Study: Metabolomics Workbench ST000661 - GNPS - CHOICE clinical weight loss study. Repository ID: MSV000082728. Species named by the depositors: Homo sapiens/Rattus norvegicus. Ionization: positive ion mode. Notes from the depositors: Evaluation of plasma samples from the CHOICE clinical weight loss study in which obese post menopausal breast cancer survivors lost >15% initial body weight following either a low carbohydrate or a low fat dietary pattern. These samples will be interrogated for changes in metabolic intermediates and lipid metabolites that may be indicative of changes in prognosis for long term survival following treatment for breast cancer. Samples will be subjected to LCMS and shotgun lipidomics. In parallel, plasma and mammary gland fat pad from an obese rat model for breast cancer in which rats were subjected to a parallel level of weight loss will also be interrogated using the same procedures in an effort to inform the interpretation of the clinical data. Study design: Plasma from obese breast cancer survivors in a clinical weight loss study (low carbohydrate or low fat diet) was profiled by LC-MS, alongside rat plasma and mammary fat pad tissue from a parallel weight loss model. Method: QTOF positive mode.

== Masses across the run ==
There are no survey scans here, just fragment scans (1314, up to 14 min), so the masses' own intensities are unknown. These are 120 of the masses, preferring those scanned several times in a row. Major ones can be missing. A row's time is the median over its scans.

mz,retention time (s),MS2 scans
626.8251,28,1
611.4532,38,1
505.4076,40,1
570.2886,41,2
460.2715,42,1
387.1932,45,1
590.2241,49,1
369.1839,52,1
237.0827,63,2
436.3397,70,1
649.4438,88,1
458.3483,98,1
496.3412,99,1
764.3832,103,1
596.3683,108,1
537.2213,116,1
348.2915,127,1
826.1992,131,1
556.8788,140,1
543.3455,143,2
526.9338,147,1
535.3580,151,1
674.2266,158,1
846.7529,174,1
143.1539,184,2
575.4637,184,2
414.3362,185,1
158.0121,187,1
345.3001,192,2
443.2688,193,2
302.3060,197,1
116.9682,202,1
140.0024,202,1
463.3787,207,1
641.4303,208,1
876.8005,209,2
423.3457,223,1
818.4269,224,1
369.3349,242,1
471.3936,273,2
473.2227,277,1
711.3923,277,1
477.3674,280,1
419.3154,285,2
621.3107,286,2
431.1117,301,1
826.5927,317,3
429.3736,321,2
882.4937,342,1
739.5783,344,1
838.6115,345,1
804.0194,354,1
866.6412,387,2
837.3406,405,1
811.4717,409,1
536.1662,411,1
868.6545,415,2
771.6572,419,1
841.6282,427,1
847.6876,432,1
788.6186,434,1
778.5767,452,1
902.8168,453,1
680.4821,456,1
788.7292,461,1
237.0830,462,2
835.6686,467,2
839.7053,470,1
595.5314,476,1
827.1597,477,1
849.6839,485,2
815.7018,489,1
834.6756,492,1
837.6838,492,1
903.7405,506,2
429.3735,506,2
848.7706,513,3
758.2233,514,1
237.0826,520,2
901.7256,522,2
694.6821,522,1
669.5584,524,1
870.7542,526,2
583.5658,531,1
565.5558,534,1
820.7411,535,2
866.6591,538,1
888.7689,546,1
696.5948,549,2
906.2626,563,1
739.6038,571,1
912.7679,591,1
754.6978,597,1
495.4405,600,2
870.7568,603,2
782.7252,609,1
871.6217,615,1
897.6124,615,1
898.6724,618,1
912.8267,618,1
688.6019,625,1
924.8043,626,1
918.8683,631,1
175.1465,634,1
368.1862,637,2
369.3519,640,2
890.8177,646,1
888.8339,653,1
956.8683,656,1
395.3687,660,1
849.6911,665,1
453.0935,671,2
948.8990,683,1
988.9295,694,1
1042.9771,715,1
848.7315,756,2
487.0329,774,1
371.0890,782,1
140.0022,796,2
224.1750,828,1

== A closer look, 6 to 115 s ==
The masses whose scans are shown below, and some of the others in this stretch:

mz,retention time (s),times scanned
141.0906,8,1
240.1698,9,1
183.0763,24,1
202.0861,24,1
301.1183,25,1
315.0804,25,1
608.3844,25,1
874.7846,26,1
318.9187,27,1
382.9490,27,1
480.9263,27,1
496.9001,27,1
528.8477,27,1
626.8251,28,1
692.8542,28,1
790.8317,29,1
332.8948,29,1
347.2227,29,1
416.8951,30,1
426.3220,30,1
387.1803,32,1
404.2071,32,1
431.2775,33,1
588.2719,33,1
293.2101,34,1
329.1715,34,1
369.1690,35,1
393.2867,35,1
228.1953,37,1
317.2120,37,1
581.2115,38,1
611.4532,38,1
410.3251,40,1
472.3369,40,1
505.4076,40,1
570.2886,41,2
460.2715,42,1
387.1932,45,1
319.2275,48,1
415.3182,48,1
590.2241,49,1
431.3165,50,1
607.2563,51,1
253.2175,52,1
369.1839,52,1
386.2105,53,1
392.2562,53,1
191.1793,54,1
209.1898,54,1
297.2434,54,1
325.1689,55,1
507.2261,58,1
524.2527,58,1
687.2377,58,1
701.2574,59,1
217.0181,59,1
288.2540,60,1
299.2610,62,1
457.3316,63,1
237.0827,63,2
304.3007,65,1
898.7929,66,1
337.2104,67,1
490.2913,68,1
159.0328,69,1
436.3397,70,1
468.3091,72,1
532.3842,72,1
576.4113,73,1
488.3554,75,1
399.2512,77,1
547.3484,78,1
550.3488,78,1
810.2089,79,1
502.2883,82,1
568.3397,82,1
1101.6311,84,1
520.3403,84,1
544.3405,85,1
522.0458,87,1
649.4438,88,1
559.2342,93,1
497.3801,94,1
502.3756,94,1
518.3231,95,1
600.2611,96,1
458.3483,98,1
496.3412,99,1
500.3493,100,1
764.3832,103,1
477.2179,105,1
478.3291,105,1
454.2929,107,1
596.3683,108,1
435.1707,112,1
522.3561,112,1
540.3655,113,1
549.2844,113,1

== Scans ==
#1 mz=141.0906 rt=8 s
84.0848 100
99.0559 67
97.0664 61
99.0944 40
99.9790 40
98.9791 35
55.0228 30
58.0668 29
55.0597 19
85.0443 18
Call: Ion formula C8H13O2+; adduct and structure open.

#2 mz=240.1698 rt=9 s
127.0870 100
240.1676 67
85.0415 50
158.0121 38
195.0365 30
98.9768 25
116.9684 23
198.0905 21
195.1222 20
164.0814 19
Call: No confident match or formula.

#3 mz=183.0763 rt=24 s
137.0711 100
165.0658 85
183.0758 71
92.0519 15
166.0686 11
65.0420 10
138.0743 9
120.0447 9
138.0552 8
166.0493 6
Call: C8H11N2O3+; most likely C8H10N2O3 as [M+H]+. No structure assigned.
Assigned peaks: m/z 120.0447 C7H6NO+ (loss of CH5NO2) | m/z 137.0711 C7H9N2O+ (loss of CH2O2) | m/z 138.0552 C7H8NO2+ (loss of CH3NO) | m/z 165.0658 C8H9N2O2+ (loss of H2O) | m/z 166.0493 C8H8NO3+ (loss of NH3) | m/z 183.0758 C8H11N2O3+ (precursor)

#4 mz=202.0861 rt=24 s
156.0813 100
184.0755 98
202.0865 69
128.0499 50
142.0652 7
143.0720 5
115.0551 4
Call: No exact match. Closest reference: 2-hydroxy-1-phenyl-5,6,7,8-tetrahydropyrrolizin-3-one, O=C1C(=O)N2CCCC2C1c1ccccc1 ([M+H]+ 216.1019), shifted by -14.0157 (-CH2). So [M+H]+ of C12H11NO2. Probably one CH2 fewer (demethylated form or lower homolog); the site is not known. The formula is firmer than the structure.
Assigned peaks: m/z 115.0551 C9H7+ (loss of C3H5NO2) | m/z 128.0499 C9H6N+ (loss of C3H6O2) | m/z 142.0652 C10H8N+ (loss of C2H4O2) | m/z 156.0813 C11H10N+ (loss of CH2O2) | m/z 184.0755 C12H10NO+ (loss of H2O) | m/z 202.0865 C12H12NO2+ (precursor)

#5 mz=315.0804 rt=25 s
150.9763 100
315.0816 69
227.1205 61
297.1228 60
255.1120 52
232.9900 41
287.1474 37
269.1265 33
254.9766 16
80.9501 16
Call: Ion formula probably C10H16N2NaO8+. This spectrum alone may not be enough to confirm it.

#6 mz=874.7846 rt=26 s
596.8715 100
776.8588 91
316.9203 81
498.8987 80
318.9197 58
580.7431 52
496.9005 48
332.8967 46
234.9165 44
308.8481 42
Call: Ion formula probably C55H104NO6+. Much of the strong signal is not assigned to this ion.

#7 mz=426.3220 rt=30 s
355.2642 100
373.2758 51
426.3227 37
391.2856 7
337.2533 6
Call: Neutral formula C24H40O5 ([M+NH4]+); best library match cholic acid, SMILES CC(CCC(=O)O)C1CCC2C3C(O)CC4CC(O)CCC4(C)C3CC(O)C12C. Class: Lipids and lipid-like molecules / Steroids and steroid derivatives.
Assigned peaks: m/z 337.2533 C24H33O+ | m/z 355.2642 C24H35O2+ | m/z 373.2758 C24H37O3+ (loss of 2 H2O + NH3) | m/z 391.2856 C24H39O4+ (loss of H2O + NH3) | m/z 426.3227 C24H44NO5+ (precursor)

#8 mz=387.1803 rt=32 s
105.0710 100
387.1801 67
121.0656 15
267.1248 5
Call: C22H27O6+; most likely C22H26O6 as [M+H]+. No structure assigned.
Assigned peaks: m/z 105.0710 C8H9+ | m/z 121.0656 C8H9O+ | m/z 267.1248 C14H19O5+ | m/z 387.1801 C22H27O6+ (precursor)
Ranked candidates for C22H26O6 [M+H]+: 51% Cc1ccc(C2OC3COC(c4ccc(C)cc4)OC3C(C(O)CO)O2)cc1 | 5% Cc1ccc(C2OCC(C3OC(c4ccc(C)cc4)OC3C(O)CO)O2)cc1 | 4% Cc1ccc(C2OCC(C(O)C(O)C3COC(c4ccc(C)cc4)O3)O2)cc1 | 40% something else

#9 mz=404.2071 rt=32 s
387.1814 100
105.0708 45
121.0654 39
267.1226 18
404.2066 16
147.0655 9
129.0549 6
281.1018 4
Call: Appears at about the same time as scan 8, and the two masses fit one molecule, C22H26O6, as [M+H]+ there and [M+NH4]+ here. The ion is then C22H30NO6+.
Assigned peaks: m/z 105.0708 C8H9+ | m/z 121.0654 C8H9O+ | m/z 129.0549 C6H9O3+ | m/z 147.0655 C6H11O4+ | m/z 267.1226 C14H19O5+ | m/z 281.1018 C14H17O6+ | m/z 387.1814 C22H27O6+ (loss of NH3) | m/z 404.2066 C22H30NO6+ (precursor)
Ranked candidates for C22H26O6 [M+NH4]+: 47% Cc1ccc(C2OC3COC(c4ccc(C)cc4)OC3C(C(O)CO)O2)cc1 | 6% Cc1cccc(C2OC3COC(c4cccc(C)c4)OC3C(C(O)CO)O2)c1 | 5% Cc1ccccc1C1OC2COC(c3ccccc3C)OC2C(C(O)CO)O1 | 4% Cc1ccc(C2OCC(C3OC(c4ccc(C)cc4)OC3C(O)CO)O2)cc1 | 38% something else

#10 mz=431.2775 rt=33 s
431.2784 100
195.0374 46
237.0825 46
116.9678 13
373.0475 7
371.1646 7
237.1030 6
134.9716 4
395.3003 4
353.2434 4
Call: Elutes with scan 7, and the two masses fit one molecule, C24H40O5, as [M+NH4]+ there and [M+Na]+ here. That would make the ion C24H40NaO5+.

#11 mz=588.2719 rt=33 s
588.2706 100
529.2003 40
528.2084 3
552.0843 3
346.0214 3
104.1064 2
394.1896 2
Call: Mass differences fit C3H9N to 529.2003. Low-mass fragments fit 104.1064 C5H14NO+.

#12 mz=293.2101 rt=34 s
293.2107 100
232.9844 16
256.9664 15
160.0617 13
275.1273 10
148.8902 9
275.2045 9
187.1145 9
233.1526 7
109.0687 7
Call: Unknown.

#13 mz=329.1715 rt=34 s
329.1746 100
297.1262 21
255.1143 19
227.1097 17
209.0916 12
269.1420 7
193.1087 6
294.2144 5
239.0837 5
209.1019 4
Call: Not annotated.

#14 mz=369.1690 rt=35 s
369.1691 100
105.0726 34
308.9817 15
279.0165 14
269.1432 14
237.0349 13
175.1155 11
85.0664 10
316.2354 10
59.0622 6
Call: Ion formula probably C22H25O5+. This ion alone may not settle the call.

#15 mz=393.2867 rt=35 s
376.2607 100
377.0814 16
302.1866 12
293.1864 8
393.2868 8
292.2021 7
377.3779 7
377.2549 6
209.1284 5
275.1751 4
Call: Ion formula C21H37N4O3+; adduct and structure open. Class: Benzene and substituted derivatives.
Assigned peaks: m/z 209.1284 C11H17N2O2+ | m/z 275.1751 C16H23N2O2+ | m/z 292.2021 C16H26N3O2+ | m/z 293.1864 C16H25N2O3+ | m/z 302.1866 C19H26O3+• | m/z 376.2607 C21H34N3O3+ (loss of NH3) | m/z 377.2549 C20H33N4O3+ (loss of CH4) | m/z 393.2868 C21H37N4O3+ (precursor)

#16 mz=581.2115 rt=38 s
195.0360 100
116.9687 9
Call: Formula only (level 4): C32H31F3N2O3S, [M+H]+.

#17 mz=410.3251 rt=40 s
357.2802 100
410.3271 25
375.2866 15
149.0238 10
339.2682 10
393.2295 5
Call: Ion formula probably C24H44NO4+. This spectrum alone may not be enough to confirm it.
Assigned peaks: m/z 149.0238 C8H5O3+ | m/z 339.2682 C24H35O+ | m/z 357.2802 C24H37O2+ (loss of 2 H2O + NH3) | m/z 410.3271 C24H44NO4+ (precursor)

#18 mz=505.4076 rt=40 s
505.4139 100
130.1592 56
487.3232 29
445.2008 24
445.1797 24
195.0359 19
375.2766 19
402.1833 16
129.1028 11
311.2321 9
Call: Low-mass fragments fit 130.1592 C8H20N+.

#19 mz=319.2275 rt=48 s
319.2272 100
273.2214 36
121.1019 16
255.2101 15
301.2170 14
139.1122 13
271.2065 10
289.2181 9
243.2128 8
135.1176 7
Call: Ion formula C20H31O3+; adduct and structure open.
Assigned peaks: m/z 121.1019 C9H13+ | m/z 135.1176 C10H15+ | m/z 139.1122 C9H15O+ | m/z 243.2128 C18H27+ (loss of C2H4O3) | m/z 255.2101 C19H27+ (loss of CH2O2 + H2O) | m/z 271.2065 C19H27O+ (loss of CH4O2) | m/z 273.2214 C19H29O+ (loss of CH2O2) | m/z 289.2181 C19H29O2+ (loss of CH2O) | m/z 301.2170 C20H29O2+ (loss of H2O) | m/z 319.2272 C20H31O3+ (precursor)

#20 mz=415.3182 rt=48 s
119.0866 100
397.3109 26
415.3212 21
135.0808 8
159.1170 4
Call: Ion formula C27H43O3+; adduct and structure open. Class: Steroids and steroid derivatives.
Assigned peaks: m/z 119.0866 C9H11+ | m/z 135.0808 C9H11O+ | m/z 159.1170 C12H15+ | m/z 397.3109 C27H41O2+ (loss of H2O) | m/z 415.3212 C27H43O3+ (precursor)

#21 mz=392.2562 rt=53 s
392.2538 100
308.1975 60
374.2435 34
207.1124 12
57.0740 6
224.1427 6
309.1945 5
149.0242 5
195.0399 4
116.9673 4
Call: C21H34N3O4+; most likely C21H33N3O4 as [M+H]+. No structure assigned. Class: Benzene and substituted derivatives.
Assigned peaks: m/z 149.0242 C8H5O3+ | m/z 195.0399 C8H7N2O4+ | m/z 207.1124 C11H15N2O2+ | m/z 308.1975 C16H26N3O3+ (loss of C5H8O) | m/z 374.2435 C21H32N3O3+ (loss of H2O) | m/z 392.2538 C21H34N3O4+ (precursor)
Ranked candidates for C21H33N3O4 [M+H]+: 4% CC(C)(C)C(=O)Nc1cc(NC(=O)C(C)(C)C)c(O)c(NC(=O)C(C)(C)C)c1 (in silico) | 4% CC(C)CC(=O)Nc1cc(NC(=O)CC(C)C)c(O)c(NC(=O)CC(C)C)c1 (in silico) | 3% CCCCC(=O)Nc1cc(NC(=O)CCCC)c(O)c(NC(=O)CCCC)c1 (in silico) | 89% something else

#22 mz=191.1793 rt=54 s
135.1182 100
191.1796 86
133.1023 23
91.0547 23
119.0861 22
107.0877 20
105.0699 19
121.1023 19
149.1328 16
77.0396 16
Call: Ion formula C14H23+; adduct and structure open.
Assigned peaks: m/z 77.0396 C6H5+ | m/z 91.0547 C7H7+ | m/z 105.0699 C8H9+ (loss of C6H14) | m/z 119.0861 C9H11+ (loss of C5H12) | m/z 121.1023 C9H13+ (loss of C5H10) | m/z 133.1023 C10H13+ (loss of C4H10) | m/z 135.1182 C10H15+ (loss of C4H8) | m/z 149.1328 C11H17+ (loss of C3H6) | m/z 191.1796 C14H23+ (precursor)

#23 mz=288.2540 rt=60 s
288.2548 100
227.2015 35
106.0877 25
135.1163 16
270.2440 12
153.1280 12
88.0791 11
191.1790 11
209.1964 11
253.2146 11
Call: Ion formula C16H34NO3+; adduct and structure open. Class: Fatty Acyls.
Assigned peaks: m/z 106.0877 C4H12NO2+ | m/z 135.1163 C10H15+ | m/z 153.1280 C10H17O+ | m/z 191.1790 C14H23+ | m/z 227.2015 C14H27O2+ (loss of C2H7NO) | m/z 270.2440 C16H32NO2+ (loss of H2O) | m/z 288.2548 C16H34NO3+ (precursor)

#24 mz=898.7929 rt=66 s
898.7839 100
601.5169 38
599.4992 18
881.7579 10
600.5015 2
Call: C57H104NO6+; most likely C57H100O6 as [M+NH4]+. No structure assigned. Class: Glycerolipids.
Assigned peaks: m/z 601.5169 C39H69O4+ | m/z 881.7579 C57H101O6+ (loss of NH3) | m/z 898.7839 C57H104NO6+ (precursor)

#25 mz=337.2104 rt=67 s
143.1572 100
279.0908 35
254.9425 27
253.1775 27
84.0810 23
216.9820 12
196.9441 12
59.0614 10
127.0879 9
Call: Low-mass fragments fit 127.0879 C6H11N2O+, 84.0810 C5H10N+, 59.0614 C2H7N2+. Possible markers: 84.0810 (lysine or pipecolate immonium).

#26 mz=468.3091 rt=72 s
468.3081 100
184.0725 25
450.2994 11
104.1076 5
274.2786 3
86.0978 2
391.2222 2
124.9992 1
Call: Level 3: LPC 14:0 | C22H46NO7P | [M+H]+.
Assigned peaks: m/z 86.0978 C5H12N+ | m/z 104.1076 C5H14NO+ | m/z 124.9992 C2H6O4P+ | m/z 184.0725 C5H15NO4P+ | m/z 450.2994 C22H45NO6P+ (loss of H2O) | m/z 468.3081 C22H47NO7P+ (precursor)

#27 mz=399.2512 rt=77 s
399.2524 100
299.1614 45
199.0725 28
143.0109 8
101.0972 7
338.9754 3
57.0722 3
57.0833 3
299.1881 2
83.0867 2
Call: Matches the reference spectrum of Tri(butoxyethyl)phosphate. Formula C18H39O7P, ion [M+H]+, structure CCCCOCCOP(=O)(OCCOCCCC)OCCOCCCC. Compound class: Organic acids and derivatives / Organic phosphoric acids and derivatives.
Assigned peaks: m/z 83.0867 C6H11+ | m/z 101.0972 C6H13O+ | m/z 143.0109 C2H8O5P+ | m/z 199.0725 C6H16O5P+ | m/z 299.1614 C12H28O6P+ | m/z 399.2524 C18H40O7P+ (precursor)

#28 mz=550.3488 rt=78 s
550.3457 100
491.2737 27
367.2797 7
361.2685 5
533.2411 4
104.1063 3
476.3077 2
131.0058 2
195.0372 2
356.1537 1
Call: Mass differences fit C3H9N to 491.2737. Low-mass fragments fit 104.1063 C5H14NO+.

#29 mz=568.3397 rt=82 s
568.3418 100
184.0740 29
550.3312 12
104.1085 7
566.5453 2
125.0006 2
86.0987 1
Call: [M+H]+ of LPC 22:6, C30H50NO7P (rule-based lipid annotation).
Assigned peaks: m/z 125.0006 C2H6O4P+ | m/z 184.0740 C5H15NO4P+ | m/z 550.3312 C30H49NO6P+ (loss of H2O) | m/z 568.3418 C30H51NO7P+ (precursor)

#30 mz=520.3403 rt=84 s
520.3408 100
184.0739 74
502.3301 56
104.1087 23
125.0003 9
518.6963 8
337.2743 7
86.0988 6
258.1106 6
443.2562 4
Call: LPC 18:2, C26H50NO7P, [M+H]+; lysophosphatidylcholine by its class-specific fragments.
Assigned peaks: m/z 125.0003 C2H6O4P+ | m/z 184.0739 C5H15NO4P+ | m/z 258.1106 C8H21NO6P+ | m/z 337.2743 C21H37O3+ | m/z 443.2562 C23H40O6P+ | m/z 502.3301 C26H49NO6P+ (loss of H2O) | m/z 520.3408 C26H51NO7P+ (precursor)

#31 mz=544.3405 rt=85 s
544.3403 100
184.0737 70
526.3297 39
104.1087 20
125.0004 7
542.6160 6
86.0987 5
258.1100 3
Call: Fragments are those of a lysophosphatidylcholine. Mass fits LPC 20:4, C28H50NO7P, as [M+H]+. The chain is known only by its carbons and double bonds.
Assigned peaks: m/z 125.0004 C2H6O4P+ | m/z 184.0737 C5H15NO4P+ | m/z 258.1100 C8H21NO6P+ | m/z 526.3297 C28H49NO6P+ (loss of H2O) | m/z 544.3403 C28H51NO7P+ (precursor)

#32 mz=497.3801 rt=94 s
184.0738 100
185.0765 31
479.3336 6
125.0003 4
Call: Tentatively the lipid LPC O-17:0 (C25H54NO6P, [M+H]+). What was isolated is the M+1 isotope of that ion.

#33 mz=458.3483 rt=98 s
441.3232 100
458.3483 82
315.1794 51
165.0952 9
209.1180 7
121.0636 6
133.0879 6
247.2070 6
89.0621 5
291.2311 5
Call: C25H48NO6+; most likely C25H44O6 as [M+NH4]+. No structure assigned. Class: Benzene and substituted derivatives.
Assigned peaks: m/z 209.1180 C12H17O3+ | m/z 247.2070 C17H27O+ | m/z 315.1794 C16H27O6+ | m/z 441.3232 C25H45O6+ (loss of NH3) | m/z 458.3483 C25H48NO6+ (precursor)
Ranked candidates for C25H44O6 [M+NH4]+: 50% CCCCCCC(C)(C)c1ccc(OCCOCCOCCOCCOCCO)cc1 | 6% CCCCCCCCCc1ccc(OCCOCCOCCOCCOCCO)cc1 | 4% CCC(C)CCC(CC)c1ccc(OCCOCCOCCOCCOCCO)cc1 | 4% CCCCCC(C)(CC)c1ccc(OCCOCCOCCOCCOCCO)cc1 | 36% something else

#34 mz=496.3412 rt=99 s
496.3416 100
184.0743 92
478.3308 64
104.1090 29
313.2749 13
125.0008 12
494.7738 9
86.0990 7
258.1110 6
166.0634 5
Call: C24H50NO7P, seen as [M+H]+: LPC 16:0. Belongs to lysophosphatidylcholine.
Assigned peaks: m/z 125.0008 C2H6O4P+ | m/z 166.0634 C5H13NO3P+ | m/z 184.0743 C5H15NO4P+ | m/z 258.1110 C8H21NO6P+ | m/z 313.2749 C19H37O3+ | m/z 478.3308 C24H49NO6P+ (loss of H2O) | m/z 496.3416 C24H51NO7P+ (precursor)

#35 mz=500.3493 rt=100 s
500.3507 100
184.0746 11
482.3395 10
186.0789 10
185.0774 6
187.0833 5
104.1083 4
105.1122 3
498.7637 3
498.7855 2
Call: Mass differences fit H2O to 482.3395. Low-mass fragments fit 104.1083 C5H14NO+. Possible markers: 104.1083 (choline).

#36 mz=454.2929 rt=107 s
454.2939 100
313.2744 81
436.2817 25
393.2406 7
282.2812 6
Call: LPE 16:0, C21H44NO7P, [M+H]+; lysophosphatidylethanolamine by its class-specific fragments.
Assigned peaks: m/z 282.2812 C18H36NO+ | m/z 313.2744 C19H37O3+ | m/z 393.2406 C19H38O6P+ (loss of C2H7NO) | m/z 436.2817 C21H43NO6P+ (loss of H2O) | m/z 454.2939 C21H45NO7P+ (precursor)

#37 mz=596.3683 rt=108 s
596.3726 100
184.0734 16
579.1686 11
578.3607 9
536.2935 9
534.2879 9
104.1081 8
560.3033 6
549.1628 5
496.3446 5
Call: Mass differences fit H2O to 578.3607. Low-mass fragments fit 104.1081 C5H14NO+. Possible markers: 104.1081 (choline).

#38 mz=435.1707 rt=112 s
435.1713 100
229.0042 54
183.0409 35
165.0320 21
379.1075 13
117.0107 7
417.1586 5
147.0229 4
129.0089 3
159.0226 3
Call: C19H33O7P2+; most likely C19H32O7P2 as [M+H]+. No structure assigned. Class: Benzene and substituted derivatives.
Assigned peaks: m/z 165.0320 C5H10O4P+ | m/z 379.1075 C15H25O7P2+ (loss of C4H8) | m/z 417.1586 C19H31O6P2+ (loss of H2O) | m/z 435.1713 C19H33O7P2+ (precursor)
Ranked candidates for C19H32O7P2 [M+H]+: 20% CC(C)(C)c1ccc(OP2OCC(CO)(COP(O)O)CO2)c(C(C)(C)C)c1 (in silico) | 80% something else

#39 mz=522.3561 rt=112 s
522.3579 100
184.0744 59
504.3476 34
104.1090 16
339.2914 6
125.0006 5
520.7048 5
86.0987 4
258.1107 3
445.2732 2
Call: Ion formula C26H53NO7P+; adduct and structure open. Class: Glycerophospholipids.
Assigned peaks: m/z 125.0006 C2H6O4P+ | m/z 184.0744 C5H15NO4P+ | m/z 258.1107 C8H21NO6P+ | m/z 339.2914 C21H39O3+ | m/z 445.2732 C23H42O6P+ | m/z 504.3476 C26H51NO6P+ (loss of H2O) | m/z 522.3579 C26H53NO7P+ (precursor)

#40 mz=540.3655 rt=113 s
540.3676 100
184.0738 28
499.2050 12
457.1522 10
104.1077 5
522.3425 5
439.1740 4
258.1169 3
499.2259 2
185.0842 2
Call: Tentatively the lipid LPC 18:0;O or its isomer PC O-18:0;O (C26H54NO8P, [M+H]+). A better scan would help confirm this.
Assigned peaks: m/z 104.1077 C5H14NO+ | m/z 184.0738 C5H15NO4P+ | m/z 540.3676 C26H55NO8P+ (precursor)

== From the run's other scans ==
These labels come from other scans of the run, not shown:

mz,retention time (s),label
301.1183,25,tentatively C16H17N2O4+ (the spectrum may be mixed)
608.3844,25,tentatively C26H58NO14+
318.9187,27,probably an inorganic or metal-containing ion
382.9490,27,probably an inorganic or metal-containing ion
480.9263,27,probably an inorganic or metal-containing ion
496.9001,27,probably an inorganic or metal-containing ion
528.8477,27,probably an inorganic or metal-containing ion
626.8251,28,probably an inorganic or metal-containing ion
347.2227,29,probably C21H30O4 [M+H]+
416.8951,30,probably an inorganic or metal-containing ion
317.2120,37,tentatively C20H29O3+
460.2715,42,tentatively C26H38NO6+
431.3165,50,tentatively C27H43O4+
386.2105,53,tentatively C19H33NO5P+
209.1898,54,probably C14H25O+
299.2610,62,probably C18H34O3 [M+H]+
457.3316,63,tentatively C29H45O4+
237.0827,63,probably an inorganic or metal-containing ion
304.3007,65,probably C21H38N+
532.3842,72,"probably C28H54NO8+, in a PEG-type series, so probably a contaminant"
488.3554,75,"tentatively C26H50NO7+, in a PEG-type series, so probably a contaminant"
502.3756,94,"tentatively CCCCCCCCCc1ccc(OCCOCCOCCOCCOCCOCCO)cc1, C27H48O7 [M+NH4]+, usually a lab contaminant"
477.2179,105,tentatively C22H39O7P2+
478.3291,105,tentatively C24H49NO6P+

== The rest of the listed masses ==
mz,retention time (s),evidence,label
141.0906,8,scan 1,probably C8H13O2+
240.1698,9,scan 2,unknown
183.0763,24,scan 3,probably C8H10N2O3 [M+H]+
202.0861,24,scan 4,probably C12H11NO2 [M+H]+
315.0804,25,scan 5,tentatively C10H16N2NaO8+
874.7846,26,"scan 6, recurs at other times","tentatively C55H104NO6+ (the spectrum may be mixed) (perhaps background, or a peak's tail)"
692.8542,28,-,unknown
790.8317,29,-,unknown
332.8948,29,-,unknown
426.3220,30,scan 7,"putatively cholic acid, C24H40O5 [M+NH4]+"
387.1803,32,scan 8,probably C22H26O6 [M+H]+
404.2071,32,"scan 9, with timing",probably [M+NH4]+ of the molecule that gives 387.1803 (C22H26O6)
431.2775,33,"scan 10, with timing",probably [M+Na]+ of the molecule that gives 426.3220 (putatively cholic acid)
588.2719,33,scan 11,unknown
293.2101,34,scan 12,unknown
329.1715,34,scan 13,unknown
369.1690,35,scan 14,tentatively C22H25O5+
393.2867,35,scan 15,C21H37N4O3+
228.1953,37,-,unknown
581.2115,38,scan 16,probably C32H31F3N2O3S [M+H]+
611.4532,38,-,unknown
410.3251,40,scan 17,tentatively C24H44NO4+
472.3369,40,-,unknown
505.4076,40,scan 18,unknown
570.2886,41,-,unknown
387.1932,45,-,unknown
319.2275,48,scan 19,C20H31O3+
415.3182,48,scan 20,C27H43O3+
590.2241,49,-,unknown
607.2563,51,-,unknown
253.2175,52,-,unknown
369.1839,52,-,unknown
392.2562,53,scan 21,probably C21H33N3O4 [M+H]+
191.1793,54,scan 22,C14H23+
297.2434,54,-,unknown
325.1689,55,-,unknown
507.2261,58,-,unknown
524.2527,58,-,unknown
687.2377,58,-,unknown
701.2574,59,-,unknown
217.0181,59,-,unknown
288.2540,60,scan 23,C16H34NO3+
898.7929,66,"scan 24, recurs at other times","probably C57H100O6 [M+NH4]+ (perhaps background, or a peak's tail)"
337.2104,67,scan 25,unknown
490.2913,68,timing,probably [M+Na]+ of the molecule that gives 468.3091 (LPC 14:0)
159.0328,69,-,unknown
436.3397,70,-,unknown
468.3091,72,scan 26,"LPC 14:0, C22H46NO7P [M+H]+"
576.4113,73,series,"probably a PEG-type polymer or detergent, one of a series with steps of C2H4O"
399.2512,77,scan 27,"putatively Tri(butoxyethyl)phosphate, C18H39O7P [M+H]+, usually a lab contaminant"
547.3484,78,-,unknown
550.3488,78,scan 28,unknown
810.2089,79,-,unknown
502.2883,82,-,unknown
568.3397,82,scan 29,"LPC 22:6, C30H50NO7P [M+H]+"
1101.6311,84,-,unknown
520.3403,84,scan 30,"LPC 18:2, C26H50NO7P [M+H]+"
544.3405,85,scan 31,"LPC 20:4, C28H50NO7P [M+H]+"
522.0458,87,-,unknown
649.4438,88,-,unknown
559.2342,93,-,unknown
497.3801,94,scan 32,perhaps an isotope peak of C25H55NO6P+
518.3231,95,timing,probably [M+Na]+ of the molecule that gives 496.3412 (putatively LPC 16:0)
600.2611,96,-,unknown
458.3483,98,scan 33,probably C25H44O6 [M+NH4]+
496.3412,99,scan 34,"putatively LPC 16:0, C24H50NO7P [M+H]+"
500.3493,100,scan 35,unknown
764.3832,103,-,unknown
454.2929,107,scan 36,"LPE 16:0, C21H44NO7P [M+H]+"
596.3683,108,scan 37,unknown
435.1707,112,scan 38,probably C19H32O7P2 [M+H]+
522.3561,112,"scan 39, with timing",probably [M+H-H2O]+ of the molecule that gives 540.3655 (tentatively LPC 18:0;O or its isomer PC O-18:0;O)
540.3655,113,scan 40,"tentatively LPC 18:0;O or its isomer PC O-18:0;O, C26H54NO8P [M+H]+"
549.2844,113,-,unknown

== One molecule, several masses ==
- At 30 s, 2 masses probably come from one molecule, putatively cholic acid (C24H40O5): 426.3220 [M+NH4]+ and 431.2775 [M+Na]+.
- At 32 s, 2 masses probably come from one molecule, C22H26O6: 387.1803 [M+H]+ and 404.2071 [M+NH4]+.
- At 72 s, 2 masses probably come from one molecule, LPC 14:0 (C22H46NO7P): 468.3091 [M+H]+ and 490.2913 [M+Na]+.
- At 99 s, 2 masses probably come from one molecule, putatively LPC 16:0 (C24H50NO7P): 496.3412 [M+H]+ and 518.3231 [M+Na]+.
- At 113 s, 2 masses probably come from one molecule, tentatively LPC 18:0;O or its isomer PC O-18:0;O (C26H54NO8P): 540.3655 [M+H]+ and 522.3561 [M+H-H2O]+.